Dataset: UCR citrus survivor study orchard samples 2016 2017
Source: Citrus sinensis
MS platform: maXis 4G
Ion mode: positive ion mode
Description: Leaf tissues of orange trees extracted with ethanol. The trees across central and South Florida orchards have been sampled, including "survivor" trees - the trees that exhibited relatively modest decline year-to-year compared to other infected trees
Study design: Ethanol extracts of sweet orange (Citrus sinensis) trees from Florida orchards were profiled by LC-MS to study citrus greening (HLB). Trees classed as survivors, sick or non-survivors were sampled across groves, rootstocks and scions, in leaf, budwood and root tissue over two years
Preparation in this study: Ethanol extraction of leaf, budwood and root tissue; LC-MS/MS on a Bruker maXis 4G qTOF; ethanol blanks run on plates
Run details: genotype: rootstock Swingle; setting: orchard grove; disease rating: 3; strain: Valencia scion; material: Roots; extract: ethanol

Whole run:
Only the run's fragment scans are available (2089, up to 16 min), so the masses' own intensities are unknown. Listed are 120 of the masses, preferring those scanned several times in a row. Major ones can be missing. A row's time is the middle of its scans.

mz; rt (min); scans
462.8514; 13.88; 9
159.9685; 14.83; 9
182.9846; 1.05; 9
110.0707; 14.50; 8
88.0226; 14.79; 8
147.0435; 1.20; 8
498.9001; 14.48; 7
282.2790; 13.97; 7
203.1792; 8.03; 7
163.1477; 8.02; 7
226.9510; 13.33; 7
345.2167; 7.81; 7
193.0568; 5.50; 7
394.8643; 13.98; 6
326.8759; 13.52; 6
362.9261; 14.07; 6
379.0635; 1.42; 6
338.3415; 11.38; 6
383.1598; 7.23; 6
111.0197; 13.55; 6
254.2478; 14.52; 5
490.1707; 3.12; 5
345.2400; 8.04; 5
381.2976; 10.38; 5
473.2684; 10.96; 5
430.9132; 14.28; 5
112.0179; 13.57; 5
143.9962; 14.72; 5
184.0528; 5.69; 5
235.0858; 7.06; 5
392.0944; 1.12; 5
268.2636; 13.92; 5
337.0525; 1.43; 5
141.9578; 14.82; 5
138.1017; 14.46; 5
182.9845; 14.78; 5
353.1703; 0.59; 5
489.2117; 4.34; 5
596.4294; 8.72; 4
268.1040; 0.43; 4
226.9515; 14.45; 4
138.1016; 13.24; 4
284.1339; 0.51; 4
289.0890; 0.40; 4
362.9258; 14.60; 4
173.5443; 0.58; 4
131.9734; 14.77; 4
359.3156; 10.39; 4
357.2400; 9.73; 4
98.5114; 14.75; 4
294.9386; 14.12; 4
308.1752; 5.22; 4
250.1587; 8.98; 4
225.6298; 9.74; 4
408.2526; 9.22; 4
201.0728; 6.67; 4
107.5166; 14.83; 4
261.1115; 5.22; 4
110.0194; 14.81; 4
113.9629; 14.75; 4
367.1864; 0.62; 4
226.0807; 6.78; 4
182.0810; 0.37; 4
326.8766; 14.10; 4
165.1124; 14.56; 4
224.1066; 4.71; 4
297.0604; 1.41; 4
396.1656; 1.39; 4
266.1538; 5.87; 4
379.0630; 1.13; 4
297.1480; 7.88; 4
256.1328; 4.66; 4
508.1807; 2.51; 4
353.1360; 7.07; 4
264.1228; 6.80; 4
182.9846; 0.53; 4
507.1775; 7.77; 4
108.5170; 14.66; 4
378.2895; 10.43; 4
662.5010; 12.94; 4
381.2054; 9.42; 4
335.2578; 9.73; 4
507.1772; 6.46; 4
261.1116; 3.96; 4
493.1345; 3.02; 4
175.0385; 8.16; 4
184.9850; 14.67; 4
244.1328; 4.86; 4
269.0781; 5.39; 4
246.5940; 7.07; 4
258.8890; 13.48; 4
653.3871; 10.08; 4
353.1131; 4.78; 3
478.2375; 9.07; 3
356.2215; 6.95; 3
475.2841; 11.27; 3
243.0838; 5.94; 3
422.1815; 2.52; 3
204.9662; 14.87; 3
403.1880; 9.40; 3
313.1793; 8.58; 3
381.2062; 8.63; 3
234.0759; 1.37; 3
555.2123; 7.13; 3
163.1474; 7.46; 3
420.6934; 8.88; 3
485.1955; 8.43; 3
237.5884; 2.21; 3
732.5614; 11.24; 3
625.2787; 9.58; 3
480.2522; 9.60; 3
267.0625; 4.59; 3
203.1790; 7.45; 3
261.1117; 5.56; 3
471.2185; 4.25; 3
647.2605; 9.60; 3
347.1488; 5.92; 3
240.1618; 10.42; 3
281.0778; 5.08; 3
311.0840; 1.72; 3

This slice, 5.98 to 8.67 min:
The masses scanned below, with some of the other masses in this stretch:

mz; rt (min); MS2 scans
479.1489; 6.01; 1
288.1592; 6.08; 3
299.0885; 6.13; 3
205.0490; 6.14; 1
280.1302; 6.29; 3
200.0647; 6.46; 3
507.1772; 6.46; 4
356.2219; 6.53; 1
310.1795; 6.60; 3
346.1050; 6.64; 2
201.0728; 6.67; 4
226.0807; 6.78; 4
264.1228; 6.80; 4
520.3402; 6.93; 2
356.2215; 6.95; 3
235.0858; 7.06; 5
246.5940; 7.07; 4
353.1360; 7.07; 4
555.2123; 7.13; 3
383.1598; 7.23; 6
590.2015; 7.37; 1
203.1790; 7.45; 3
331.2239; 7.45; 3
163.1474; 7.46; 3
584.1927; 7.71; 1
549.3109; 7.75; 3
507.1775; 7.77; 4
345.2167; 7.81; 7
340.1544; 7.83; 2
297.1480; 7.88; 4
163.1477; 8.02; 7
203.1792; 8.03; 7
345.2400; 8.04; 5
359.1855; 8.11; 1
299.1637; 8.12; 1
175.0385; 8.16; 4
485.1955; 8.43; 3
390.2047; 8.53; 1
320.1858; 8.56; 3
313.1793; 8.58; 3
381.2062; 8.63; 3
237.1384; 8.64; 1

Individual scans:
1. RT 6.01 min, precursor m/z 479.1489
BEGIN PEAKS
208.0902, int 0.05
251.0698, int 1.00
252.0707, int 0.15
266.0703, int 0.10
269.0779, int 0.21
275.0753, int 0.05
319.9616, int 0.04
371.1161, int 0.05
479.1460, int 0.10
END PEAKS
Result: The ion is C28H24NaO6+. A better scan would help confirm this.
Annotated peaks:
  479.1460 C28H24NaO6+ (precursor)
  251.0698 C16H11O3+

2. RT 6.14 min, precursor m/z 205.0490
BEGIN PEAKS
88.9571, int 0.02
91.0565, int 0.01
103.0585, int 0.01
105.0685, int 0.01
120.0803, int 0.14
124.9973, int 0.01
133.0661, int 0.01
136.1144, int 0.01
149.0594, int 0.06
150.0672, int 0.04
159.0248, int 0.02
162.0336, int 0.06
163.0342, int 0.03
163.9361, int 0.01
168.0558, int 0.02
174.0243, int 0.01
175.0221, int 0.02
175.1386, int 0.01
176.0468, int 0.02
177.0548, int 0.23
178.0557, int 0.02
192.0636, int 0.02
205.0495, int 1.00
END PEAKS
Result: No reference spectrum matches. No confident formula. Losses from the precursor: CO to 177.0548.

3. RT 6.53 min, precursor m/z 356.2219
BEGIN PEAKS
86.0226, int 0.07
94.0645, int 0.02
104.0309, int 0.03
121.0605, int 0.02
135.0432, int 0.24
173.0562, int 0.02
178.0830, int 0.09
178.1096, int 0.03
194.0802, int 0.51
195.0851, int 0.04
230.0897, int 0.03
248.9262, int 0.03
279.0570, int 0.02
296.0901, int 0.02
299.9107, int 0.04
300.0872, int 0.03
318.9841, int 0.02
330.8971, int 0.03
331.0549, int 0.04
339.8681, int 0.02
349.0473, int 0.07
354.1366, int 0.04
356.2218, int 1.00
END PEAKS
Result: Tentative composition C22H30NO3+. A better scan would help confirm this.
Annotated peaks:
  356.2218 C22H30NO3+ (precursor)
  194.0802 C10H12NO3+ (C12H18 lost)
  135.0432 C8H7O2+
  94.0645 C6H8N+
  86.0226 C3H4NO2+

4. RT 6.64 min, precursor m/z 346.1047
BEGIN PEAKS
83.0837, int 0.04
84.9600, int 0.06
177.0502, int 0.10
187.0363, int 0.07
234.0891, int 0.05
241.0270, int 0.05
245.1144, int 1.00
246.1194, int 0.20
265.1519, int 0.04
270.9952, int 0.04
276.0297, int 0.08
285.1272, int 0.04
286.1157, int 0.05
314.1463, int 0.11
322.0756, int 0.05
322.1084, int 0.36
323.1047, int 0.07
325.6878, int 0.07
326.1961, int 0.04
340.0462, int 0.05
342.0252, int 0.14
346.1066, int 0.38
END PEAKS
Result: The ion is C19H17NNaO4+. Another ion of the same compound would help confirm this. Much of the strong signal is not assigned to this ion.

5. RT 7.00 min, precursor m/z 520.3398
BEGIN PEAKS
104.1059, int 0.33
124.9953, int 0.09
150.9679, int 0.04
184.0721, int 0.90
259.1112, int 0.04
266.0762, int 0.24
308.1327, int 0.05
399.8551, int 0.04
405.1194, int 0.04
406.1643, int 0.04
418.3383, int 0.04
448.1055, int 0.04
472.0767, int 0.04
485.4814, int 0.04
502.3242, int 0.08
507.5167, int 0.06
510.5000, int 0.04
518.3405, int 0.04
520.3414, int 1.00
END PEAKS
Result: Level 3: LPC 18:2 | C26H50NO7P | [M+H]+.
Annotated peaks:
  520.3414 C26H51NO7P+ (precursor)
  502.3242 C26H49NO6P+ (H2O lost)
  266.0762 C9H17NO6P+
  184.0721 C5H15NO4P+
  104.1059 C5H14NO+

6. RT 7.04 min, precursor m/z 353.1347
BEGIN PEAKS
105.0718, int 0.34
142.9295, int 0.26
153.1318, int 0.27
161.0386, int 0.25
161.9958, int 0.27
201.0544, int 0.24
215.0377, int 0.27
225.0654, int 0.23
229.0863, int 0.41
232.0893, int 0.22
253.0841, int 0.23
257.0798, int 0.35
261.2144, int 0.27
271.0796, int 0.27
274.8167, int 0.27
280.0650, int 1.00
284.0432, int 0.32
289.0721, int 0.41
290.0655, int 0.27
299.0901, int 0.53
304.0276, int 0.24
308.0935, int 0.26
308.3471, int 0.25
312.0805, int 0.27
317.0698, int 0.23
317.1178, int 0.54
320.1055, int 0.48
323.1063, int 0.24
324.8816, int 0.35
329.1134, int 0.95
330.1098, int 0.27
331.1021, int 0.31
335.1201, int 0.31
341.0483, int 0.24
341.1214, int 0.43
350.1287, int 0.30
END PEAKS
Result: Tentative composition C21H21O5+. A better scan would help confirm this. Much of the strong signal is not assigned to this ion.

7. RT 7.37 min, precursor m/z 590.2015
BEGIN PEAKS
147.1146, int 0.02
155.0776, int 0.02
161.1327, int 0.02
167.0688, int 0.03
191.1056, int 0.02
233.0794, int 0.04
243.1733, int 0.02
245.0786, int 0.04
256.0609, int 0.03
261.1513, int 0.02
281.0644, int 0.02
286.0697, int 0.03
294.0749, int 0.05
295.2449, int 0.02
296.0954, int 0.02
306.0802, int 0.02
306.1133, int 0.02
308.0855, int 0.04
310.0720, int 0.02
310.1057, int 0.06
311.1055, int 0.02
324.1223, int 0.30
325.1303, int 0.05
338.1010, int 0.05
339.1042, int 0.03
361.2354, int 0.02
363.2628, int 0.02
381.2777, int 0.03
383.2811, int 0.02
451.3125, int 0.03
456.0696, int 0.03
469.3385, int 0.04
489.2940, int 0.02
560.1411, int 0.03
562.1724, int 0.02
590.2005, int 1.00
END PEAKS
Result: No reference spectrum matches. Ranked ion formulas (unconfirmed): C32H32NO10+, score 0.26. Fragments with one fitting formula: 161.1327 C12H17+.

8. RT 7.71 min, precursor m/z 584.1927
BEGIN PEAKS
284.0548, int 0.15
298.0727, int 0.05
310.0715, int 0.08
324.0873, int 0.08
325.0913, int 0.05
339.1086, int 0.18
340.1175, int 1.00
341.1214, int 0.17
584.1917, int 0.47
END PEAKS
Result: Tentatively Cn1c2c(OC3c4c(ccc5ccc(=O)oc45)OC(C)(C)C3O)c(O)ccc2c(=O)c2c(O)cc3c(c21)C=CC(C)(C)O3 or a related isomer (C33H29NO9, [M+H]+). Likely class: Quinolines and derivatives.
Structure candidates for C33H29NO9 [M+H]+, most likely first:
  Cn1c2c(OC3c4c(ccc5ccc(=O)oc45)OC(C)(C)C3O)c(O)ccc2c(=O)c2c(O)cc3c(c21)C=CC(C)(C)O3 41%
  none of these 59%
Annotated peaks:
  584.1917 C33H30NO9+ (precursor)
  340.1175 C19H18NO5+
  325.0913 C15H17O8+
  324.0873 C18H14NO5+
  310.0715 C17H12NO5+
  298.0727 C16H12NO5+
  284.0548 C15H10NO5+

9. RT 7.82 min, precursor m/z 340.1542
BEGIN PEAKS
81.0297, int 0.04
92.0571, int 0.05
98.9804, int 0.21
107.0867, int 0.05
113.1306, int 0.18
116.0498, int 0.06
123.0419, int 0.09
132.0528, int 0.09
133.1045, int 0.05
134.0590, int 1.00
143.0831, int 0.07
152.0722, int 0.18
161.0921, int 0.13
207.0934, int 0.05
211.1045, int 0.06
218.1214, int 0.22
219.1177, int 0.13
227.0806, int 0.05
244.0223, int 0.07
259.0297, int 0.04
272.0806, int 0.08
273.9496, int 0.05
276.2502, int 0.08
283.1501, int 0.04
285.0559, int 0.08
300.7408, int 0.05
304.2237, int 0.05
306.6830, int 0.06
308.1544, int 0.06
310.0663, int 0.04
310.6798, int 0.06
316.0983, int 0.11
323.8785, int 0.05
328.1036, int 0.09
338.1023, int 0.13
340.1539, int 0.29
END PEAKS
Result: Tentative composition C20H22NO4+.

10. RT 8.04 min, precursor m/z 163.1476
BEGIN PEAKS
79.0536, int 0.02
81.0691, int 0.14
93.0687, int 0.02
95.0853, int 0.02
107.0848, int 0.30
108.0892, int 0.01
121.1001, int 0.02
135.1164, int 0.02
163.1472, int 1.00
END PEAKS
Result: The ion is C12H19+.
Annotated peaks:
  163.1472 C12H19+ (precursor)
  135.1164 C10H15+ (C2H4 lost)
  121.1001 C9H13+ (C3H6 lost)
  107.0848 C8H11+ (C4H8 lost)
  95.0853 C7H11+ (C5H8 lost)
  93.0687 C7H9+ (C5H10 lost)
  81.0691 C6H9+ (C6H10 lost)
  79.0536 C6H7+ (C6H12 lost)

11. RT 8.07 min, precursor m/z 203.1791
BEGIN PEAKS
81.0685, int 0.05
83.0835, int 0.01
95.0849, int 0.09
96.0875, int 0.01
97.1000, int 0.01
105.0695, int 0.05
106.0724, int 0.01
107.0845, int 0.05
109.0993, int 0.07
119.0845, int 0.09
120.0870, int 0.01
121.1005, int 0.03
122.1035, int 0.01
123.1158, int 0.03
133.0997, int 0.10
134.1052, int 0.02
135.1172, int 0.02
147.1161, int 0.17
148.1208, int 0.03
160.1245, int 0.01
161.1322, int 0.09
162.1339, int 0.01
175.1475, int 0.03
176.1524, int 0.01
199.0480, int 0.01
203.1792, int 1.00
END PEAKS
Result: The ion is C15H23+.
Annotated peaks:
  203.1792 C15H23+ (precursor)
  175.1475 C13H19+ (C2H4 lost)
  161.1322 C12H17+ (C3H6 lost)
  147.1161 C11H15+ (C4H8 lost)
  135.1172 C10H15+ (C5H8 lost)
  133.0997 C10H13+ (C5H10 lost)
  123.1158 C9H15+ (C6H8 lost)
  121.1005 C9H13+ (C6H10 lost)
  119.0845 C9H11+ (C6H12 lost)
  107.0845 C8H11+ (C7H12 lost)
  105.0695 C8H9+ (C7H14 lost)
  97.1000 C7H13+ (C8H10 lost)
  95.0849 C7H11+ (C8H12 lost)
  81.0685 C6H9+ (C9H14 lost)

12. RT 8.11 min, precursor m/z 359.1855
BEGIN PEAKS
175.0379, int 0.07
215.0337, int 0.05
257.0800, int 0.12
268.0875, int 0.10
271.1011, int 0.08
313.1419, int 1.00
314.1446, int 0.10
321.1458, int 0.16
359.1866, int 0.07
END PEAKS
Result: Ion C21H27O5+, likely [M+H]+ of C21H26O5; structure open. A better scan would help confirm this.
Annotated peaks:
  359.1866 C21H27O5+ (precursor)
  313.1419 C19H21O4+ (C2H6O lost)
  257.0800 C15H13O4+ (C6H14O lost)
  215.0337 C12H7O4+ (C9H20O lost)
  175.0379 C10H7O3+ (C11H20O2 lost)

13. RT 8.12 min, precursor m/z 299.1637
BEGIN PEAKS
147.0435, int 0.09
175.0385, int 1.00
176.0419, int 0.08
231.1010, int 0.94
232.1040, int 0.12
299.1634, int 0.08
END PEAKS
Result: The ion is C19H23O3+.
Annotated peaks:
  299.1634 C19H23O3+ (precursor)
  231.1010 C14H15O3+ (C5H8 lost)
  175.0385 C10H7O3+ (C9H16 lost)
  147.0435 C9H7O2+ (C10H16O lost)

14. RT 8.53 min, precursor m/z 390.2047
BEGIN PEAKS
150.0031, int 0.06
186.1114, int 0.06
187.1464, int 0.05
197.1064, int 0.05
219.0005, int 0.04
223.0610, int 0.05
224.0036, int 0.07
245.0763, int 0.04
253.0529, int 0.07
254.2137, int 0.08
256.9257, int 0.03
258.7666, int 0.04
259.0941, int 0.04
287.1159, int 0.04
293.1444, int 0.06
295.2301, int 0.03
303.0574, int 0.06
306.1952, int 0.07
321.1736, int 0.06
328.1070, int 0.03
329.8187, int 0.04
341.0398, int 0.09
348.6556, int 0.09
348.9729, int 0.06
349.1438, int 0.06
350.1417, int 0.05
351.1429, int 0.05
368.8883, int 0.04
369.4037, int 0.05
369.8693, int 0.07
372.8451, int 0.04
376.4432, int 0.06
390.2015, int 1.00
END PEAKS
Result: Tentative composition C23H29NNaO3+. Another ion of the same compound would help confirm this.

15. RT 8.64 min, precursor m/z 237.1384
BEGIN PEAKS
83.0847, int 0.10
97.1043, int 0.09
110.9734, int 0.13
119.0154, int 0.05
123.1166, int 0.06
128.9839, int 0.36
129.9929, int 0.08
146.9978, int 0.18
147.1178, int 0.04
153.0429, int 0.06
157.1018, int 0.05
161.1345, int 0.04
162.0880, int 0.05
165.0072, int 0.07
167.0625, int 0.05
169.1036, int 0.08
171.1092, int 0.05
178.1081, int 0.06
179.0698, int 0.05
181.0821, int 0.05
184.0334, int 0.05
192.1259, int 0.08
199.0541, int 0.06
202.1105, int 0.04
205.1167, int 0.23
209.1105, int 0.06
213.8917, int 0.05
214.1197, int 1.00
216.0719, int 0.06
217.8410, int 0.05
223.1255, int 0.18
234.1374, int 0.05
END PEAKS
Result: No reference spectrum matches. No confident formula. Fragments with one fitting formula: 123.1166 C9H15+, 83.0847 C6H11+.

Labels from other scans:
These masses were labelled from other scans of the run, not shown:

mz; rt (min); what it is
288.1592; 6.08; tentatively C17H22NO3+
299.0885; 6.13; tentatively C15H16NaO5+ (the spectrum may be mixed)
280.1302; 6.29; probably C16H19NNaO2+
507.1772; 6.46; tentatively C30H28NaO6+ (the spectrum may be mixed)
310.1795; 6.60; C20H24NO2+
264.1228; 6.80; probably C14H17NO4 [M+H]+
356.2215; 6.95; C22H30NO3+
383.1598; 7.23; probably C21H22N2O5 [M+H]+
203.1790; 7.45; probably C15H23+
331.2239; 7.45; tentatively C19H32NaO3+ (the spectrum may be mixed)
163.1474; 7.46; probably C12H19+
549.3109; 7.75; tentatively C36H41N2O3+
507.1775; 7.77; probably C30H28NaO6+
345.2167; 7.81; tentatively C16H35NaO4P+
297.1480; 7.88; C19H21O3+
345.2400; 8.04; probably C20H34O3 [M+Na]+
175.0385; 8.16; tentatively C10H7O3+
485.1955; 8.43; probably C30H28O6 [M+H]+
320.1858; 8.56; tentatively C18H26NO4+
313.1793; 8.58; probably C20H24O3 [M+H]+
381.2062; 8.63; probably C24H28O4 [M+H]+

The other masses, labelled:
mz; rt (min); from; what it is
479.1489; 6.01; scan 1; probably C28H24NaO6+
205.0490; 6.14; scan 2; unknown
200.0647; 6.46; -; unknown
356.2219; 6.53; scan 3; tentatively C22H30NO3+
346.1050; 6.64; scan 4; probably C19H17NNaO4+ (the spectrum may be mixed)
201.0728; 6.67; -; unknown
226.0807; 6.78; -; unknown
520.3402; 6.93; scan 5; LPC 18:2, C26H50NO7P [M+H]+
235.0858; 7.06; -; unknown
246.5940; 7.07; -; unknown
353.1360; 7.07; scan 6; tentatively C21H21O5+ (the spectrum may be mixed)
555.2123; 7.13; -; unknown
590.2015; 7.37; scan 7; unknown
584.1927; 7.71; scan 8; tentatively Cn1c2c(OC3c4c(ccc5ccc(=O)oc45)OC(C)(C)C3O)c(O)ccc2c(=O)c2c(O)cc3c(c21)C=CC(C)(C)O3 or an isomer, C33H29NO9 [M+H]+
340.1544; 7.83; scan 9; tentatively C20H22NO4+
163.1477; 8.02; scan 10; C12H19+
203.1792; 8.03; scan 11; C15H23+
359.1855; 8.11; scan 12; probably C21H26O5 [M+H]+
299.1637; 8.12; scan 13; C19H23O3+
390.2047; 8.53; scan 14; tentatively C23H29NNaO3+
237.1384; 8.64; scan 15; unknown